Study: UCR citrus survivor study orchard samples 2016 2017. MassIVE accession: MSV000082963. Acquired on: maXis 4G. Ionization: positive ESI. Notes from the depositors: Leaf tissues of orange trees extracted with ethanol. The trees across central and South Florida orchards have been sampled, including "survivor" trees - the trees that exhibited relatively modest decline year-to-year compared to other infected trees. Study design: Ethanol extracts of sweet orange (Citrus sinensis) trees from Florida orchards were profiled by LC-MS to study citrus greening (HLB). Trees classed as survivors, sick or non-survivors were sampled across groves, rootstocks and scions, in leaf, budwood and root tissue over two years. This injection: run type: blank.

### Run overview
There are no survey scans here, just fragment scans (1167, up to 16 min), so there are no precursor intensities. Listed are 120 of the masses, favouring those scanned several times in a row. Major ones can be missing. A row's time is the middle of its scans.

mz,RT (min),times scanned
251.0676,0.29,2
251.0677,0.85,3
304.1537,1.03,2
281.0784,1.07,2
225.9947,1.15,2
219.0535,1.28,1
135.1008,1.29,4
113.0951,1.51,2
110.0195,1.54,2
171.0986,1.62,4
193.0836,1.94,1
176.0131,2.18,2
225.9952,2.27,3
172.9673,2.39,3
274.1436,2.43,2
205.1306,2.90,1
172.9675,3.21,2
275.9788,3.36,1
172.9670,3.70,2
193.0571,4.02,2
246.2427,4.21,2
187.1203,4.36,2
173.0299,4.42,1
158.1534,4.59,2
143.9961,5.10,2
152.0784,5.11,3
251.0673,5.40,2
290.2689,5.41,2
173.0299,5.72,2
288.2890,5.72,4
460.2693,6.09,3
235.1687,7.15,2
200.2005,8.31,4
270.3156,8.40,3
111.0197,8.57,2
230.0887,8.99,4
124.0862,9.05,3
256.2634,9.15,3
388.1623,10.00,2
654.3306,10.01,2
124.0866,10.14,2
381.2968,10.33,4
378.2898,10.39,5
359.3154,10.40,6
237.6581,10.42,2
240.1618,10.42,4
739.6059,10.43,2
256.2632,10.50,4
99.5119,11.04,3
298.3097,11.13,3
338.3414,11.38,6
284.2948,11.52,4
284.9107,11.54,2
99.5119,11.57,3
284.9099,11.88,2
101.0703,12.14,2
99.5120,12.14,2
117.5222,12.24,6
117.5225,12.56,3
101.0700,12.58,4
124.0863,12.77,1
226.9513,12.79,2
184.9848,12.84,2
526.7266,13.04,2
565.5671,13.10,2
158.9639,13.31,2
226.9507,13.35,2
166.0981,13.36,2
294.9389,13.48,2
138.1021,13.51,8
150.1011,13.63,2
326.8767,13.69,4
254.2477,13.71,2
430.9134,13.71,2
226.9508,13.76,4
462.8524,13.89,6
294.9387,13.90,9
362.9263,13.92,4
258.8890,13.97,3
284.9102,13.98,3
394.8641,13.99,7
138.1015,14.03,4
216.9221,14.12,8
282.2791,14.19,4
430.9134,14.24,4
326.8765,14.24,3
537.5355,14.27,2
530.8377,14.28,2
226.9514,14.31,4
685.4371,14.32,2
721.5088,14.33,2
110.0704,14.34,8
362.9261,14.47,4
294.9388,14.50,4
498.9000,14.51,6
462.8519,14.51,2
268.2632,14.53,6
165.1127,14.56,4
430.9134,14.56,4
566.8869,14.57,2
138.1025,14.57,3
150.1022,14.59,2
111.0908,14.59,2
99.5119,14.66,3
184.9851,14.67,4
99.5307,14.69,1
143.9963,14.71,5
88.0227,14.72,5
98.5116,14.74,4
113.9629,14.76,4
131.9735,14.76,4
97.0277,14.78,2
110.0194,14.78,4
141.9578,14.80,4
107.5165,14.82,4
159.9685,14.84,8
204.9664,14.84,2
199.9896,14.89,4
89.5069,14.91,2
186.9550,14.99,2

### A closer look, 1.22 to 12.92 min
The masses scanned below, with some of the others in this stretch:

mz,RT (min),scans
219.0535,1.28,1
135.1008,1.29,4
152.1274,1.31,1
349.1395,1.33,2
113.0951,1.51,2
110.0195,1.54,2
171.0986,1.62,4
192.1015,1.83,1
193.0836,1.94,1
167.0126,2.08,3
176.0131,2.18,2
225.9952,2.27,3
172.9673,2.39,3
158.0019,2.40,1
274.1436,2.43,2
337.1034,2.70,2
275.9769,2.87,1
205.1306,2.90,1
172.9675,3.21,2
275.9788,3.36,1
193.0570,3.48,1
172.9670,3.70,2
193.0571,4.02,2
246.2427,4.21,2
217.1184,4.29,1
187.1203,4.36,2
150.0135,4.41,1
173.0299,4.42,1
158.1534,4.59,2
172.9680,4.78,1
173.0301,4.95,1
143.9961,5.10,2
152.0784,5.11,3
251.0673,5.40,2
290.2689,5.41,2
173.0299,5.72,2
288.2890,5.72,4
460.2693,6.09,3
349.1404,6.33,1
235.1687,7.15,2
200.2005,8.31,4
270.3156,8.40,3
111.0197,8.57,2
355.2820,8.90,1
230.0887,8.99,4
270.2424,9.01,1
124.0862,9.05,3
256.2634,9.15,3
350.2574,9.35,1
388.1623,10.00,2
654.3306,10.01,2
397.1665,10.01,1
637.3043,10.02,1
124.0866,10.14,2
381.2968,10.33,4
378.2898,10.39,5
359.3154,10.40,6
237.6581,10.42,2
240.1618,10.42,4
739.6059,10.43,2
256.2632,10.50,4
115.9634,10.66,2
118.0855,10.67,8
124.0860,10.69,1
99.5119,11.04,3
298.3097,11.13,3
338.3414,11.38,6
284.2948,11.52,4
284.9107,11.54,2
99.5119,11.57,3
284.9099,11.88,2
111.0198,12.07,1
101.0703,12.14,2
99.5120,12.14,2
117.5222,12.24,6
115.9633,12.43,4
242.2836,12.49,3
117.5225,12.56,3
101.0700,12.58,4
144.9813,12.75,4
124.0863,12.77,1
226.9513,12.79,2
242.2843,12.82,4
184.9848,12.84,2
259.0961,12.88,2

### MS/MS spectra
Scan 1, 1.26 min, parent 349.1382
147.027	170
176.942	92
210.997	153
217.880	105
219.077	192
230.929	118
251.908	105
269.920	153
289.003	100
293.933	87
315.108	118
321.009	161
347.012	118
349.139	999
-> Best ion formula, uncertain: C20H22NaO4+. Another ion of the same compound would help confirm this. Some main peaks are unassigned, so the spectrum may be mixed.

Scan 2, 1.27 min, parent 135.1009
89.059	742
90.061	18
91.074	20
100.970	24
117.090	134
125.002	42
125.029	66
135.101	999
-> Likely 2-(2-Ethoxyethoxy)ethanol, CCOCCOCCO (C6H14O3, [M+H]+). Likely class: Organooxygen compounds.
Peak assignments: 135.101: precursor; 117.090: C6H13O2+ (loss of H2O); 89.059: C4H9O2+ (loss of C2H6O)
Possible structures for C6H14O3 [M+H]+ (probability): 2-(2-Ethoxyethoxy)ethanol, CCOCCOCCO 0.80; none of these 0.20

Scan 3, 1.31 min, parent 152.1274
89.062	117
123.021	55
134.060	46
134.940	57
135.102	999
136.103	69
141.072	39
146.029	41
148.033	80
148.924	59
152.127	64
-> Comes out with scan 2, and together they fit one molecule, C6H14O3, as [M+H]+ there and [M+NH4]+ here. So this ion is probably C6H18NO3+.
Peak assignments: 152.127: precursor; 135.102: C6H15O3+ (loss of NH3)

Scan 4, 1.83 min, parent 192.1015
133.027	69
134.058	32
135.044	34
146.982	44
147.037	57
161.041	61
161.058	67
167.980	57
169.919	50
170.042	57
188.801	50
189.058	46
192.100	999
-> Best ion formula, uncertain: C11H14NO2+. This scan alone may not settle the call.

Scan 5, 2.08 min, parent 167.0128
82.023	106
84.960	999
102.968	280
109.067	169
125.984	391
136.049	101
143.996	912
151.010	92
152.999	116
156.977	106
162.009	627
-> Reads as inorganic or metal-containing ion.

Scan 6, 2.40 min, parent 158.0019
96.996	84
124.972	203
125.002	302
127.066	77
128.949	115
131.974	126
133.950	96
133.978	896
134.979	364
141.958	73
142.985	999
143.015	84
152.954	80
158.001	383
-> Reads as inorganic or metal-containing ion.

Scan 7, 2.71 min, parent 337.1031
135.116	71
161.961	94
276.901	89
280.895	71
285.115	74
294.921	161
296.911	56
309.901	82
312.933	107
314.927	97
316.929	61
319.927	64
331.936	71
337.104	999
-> Best ion formula, uncertain: C18H18NaO5+. Another ion of the same compound would help confirm this.

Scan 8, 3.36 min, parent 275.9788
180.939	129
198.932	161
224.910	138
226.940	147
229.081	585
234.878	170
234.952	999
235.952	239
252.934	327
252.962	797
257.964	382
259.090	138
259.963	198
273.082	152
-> Reads as inorganic or metal-containing ion. This scan alone may not settle the call.

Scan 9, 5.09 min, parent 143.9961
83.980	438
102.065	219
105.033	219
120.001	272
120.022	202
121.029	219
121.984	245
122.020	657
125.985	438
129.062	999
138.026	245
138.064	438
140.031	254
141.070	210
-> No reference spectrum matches. No formula scored well. Precursor loses H2O to 125.985.

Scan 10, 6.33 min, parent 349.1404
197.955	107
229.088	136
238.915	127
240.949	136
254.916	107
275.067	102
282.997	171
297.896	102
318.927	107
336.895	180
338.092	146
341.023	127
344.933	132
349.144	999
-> Best ion formula, uncertain: C20H22NaO4+. Another ion of the same compound would help confirm this. Some main peaks are unassigned, so the spectrum may be mixed.

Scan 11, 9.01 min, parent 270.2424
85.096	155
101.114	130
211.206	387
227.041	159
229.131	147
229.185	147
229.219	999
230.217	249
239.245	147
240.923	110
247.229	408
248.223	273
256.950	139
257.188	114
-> Best ion formula, uncertain: C16H32NO2+. Some main peaks are unassigned, so the spectrum may be mixed.

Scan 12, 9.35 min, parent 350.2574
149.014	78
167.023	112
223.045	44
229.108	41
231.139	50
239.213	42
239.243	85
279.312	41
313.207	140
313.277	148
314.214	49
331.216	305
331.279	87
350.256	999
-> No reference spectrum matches. No formula scored well.

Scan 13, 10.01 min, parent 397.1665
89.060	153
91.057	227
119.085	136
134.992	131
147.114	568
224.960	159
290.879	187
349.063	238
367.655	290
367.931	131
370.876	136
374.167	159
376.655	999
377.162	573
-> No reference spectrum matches. No formula scored well. Precursor loses HF to 377.162.

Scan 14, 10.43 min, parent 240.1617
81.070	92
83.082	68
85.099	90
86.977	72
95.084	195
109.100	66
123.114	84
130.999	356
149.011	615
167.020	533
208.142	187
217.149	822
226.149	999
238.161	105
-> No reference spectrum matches. No formula scored well.

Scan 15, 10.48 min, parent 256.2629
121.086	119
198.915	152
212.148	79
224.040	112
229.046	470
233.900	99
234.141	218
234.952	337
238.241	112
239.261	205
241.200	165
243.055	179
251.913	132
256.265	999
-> Best ion formula, uncertain: C16H34NO+. This scan alone may not settle the call. Some main peaks are unassigned, so the spectrum may be mixed.

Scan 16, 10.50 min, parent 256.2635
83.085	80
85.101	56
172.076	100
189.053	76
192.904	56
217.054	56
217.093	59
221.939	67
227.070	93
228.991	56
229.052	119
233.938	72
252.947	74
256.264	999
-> Best ion formula, uncertain: C16H34NO+.

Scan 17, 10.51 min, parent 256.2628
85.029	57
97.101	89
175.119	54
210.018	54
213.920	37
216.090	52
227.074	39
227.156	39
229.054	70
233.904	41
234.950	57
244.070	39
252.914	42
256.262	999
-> Best ion formula, uncertain: C16H34NO+.

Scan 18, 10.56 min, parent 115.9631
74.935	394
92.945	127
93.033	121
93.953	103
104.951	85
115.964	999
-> Reads as inorganic or metal-containing ion.

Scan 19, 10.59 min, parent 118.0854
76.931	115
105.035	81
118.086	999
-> The ion is C5H12NO2+. This scan alone may not settle the call.

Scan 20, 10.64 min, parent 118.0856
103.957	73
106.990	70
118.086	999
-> Best ion formula, uncertain: C5H12NO2+.

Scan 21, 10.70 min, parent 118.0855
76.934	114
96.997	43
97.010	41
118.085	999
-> Best ion formula, uncertain: C5H12NO2+. This scan alone may not settle the call.

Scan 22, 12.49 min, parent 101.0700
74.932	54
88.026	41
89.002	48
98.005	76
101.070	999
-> Best ion formula, uncertain: C4H9N2O+. This scan alone may not settle the call.

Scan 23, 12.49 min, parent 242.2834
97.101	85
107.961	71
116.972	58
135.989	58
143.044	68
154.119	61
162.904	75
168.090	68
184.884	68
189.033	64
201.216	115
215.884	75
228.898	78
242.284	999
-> Best ion formula, uncertain: C16H36N+. This scan alone may not settle the call.

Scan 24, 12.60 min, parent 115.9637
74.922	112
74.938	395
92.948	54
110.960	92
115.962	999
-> Reads as inorganic or metal-containing ion. This scan alone may not settle the call.

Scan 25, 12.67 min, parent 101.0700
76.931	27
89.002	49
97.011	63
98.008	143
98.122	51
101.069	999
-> Best ion formula, uncertain: C4H9N2O+. This scan alone may not settle the call.

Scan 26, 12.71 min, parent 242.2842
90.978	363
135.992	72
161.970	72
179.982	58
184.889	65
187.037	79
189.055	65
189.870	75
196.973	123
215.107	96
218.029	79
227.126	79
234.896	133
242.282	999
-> Best ion formula, uncertain: C16H36N+.

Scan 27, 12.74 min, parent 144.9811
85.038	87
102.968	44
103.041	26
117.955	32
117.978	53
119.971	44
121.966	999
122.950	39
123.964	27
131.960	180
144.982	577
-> Reads as inorganic or metal-containing ion.

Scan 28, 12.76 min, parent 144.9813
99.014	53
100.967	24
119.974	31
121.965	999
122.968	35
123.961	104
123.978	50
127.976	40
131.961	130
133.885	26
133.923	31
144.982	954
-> Reads as inorganic or metal-containing ion.

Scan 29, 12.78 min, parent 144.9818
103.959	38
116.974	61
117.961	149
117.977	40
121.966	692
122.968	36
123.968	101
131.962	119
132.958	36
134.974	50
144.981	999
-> Reads as inorganic or metal-containing ion.

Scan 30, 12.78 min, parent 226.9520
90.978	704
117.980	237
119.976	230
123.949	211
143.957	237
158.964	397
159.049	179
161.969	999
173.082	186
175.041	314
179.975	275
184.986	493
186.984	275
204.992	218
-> Reads as salt cluster ion.

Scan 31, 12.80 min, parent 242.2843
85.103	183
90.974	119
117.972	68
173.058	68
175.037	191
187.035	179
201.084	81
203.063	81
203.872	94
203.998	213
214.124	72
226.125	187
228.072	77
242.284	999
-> Best ion formula, uncertain: C16H36N+.

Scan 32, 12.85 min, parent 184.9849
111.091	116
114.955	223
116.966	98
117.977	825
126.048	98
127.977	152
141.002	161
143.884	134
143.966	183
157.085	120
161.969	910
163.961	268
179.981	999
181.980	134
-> Reads as inorganic or metal-containing ion. This scan alone may not settle the call.

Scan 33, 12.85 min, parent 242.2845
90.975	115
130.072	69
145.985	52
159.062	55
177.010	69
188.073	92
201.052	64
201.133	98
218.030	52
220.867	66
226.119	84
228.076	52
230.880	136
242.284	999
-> Best ion formula, uncertain: C16H36N+.

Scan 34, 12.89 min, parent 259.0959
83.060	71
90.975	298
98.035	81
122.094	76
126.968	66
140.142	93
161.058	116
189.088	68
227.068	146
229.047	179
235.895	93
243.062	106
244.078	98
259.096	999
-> Best ion formula, uncertain: C15H15O4+.

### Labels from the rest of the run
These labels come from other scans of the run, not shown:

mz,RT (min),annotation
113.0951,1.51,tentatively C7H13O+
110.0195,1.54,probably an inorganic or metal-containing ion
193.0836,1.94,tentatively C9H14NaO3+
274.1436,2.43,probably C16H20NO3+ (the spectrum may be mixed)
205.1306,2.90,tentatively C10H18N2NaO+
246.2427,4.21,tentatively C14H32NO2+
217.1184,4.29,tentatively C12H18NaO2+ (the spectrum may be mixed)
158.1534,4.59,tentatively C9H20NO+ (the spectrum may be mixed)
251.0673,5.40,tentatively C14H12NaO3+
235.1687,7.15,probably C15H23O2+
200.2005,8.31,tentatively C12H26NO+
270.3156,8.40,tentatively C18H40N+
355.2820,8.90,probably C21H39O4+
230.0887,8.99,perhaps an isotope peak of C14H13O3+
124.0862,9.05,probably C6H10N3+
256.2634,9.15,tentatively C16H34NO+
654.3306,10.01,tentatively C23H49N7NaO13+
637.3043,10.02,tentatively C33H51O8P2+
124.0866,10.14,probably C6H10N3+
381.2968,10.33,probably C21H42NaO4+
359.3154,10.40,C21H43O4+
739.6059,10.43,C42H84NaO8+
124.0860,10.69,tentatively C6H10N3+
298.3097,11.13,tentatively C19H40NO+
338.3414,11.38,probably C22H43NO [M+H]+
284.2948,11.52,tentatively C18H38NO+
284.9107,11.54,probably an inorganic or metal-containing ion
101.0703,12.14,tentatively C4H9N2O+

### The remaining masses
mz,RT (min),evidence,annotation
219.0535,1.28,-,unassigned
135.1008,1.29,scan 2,"likely 2-(2-Ethoxyethoxy)ethanol, C6H14O3 [M+H]+, usually a lab contaminant"
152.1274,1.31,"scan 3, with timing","probably [M+NH4]+ of the molecule that gives 135.1008 (likely 2-(2-Ethoxyethoxy)ethanol), usually a lab contaminant"
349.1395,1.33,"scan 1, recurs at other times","tentatively C20H22NaO4+ (the spectrum may be mixed) (perhaps background, or a peak's tail)"
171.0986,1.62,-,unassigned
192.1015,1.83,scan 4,tentatively C11H14NO2+
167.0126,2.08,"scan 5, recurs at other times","probably an inorganic or metal-containing ion (perhaps background, or a peak's tail)"
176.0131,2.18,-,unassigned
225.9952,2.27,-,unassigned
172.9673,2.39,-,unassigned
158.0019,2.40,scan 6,probably an inorganic or metal-containing ion
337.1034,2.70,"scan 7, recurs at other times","tentatively C18H18NaO5+ (perhaps background, or a peak's tail)"
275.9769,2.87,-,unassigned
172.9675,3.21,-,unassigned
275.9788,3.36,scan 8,probably an inorganic or metal-containing ion
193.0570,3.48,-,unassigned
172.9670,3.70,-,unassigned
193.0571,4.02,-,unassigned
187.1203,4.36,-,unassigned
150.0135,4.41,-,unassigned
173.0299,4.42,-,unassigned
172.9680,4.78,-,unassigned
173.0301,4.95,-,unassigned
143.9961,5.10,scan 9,unassigned
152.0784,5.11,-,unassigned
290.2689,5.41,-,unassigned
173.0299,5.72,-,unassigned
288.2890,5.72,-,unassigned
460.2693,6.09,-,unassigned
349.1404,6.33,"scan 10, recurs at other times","tentatively C20H22NaO4+ (the spectrum may be mixed) (perhaps background, or a peak's tail)"
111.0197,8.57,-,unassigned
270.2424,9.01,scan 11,tentatively C16H32NO2+ (the spectrum may be mixed)
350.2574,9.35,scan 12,unassigned
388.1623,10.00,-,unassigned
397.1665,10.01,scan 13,unassigned
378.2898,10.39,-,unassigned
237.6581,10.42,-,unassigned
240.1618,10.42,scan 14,unassigned
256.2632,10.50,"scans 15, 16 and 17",tentatively C16H34NO+ (the spectrum may be mixed)
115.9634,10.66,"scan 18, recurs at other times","probably an inorganic or metal-containing ion (perhaps background, or a peak's tail)"
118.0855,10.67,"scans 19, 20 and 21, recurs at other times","probably C5H12NO2+ (perhaps background, or a peak's tail)"
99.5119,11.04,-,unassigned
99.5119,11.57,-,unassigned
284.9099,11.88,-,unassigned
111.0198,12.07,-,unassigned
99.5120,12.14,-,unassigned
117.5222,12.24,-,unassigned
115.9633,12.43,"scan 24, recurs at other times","probably an inorganic or metal-containing ion (perhaps background, or a peak's tail)"
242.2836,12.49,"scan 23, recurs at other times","tentatively C16H36N+ (perhaps background, or a peak's tail)"
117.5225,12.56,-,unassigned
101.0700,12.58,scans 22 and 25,tentatively C4H9N2O+
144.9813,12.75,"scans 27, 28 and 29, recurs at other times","probably an inorganic or metal-containing ion (perhaps background, or a peak's tail)"
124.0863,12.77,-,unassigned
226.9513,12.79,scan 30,probably a salt cluster ion
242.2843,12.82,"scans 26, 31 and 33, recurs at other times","tentatively C16H36N+ (perhaps background, or a peak's tail)"
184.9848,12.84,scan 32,probably an inorganic or metal-containing ion
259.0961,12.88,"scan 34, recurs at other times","tentatively C15H15O4+ (perhaps background, or a peak's tail)"

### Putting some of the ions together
- At 1.29 min, 2 masses probably come from one molecule, likely 2-(2-Ethoxyethoxy)ethanol (C6H14O3), usually a lab contaminant: 135.1008 [M+H]+ and 152.1274 [M+NH4]+.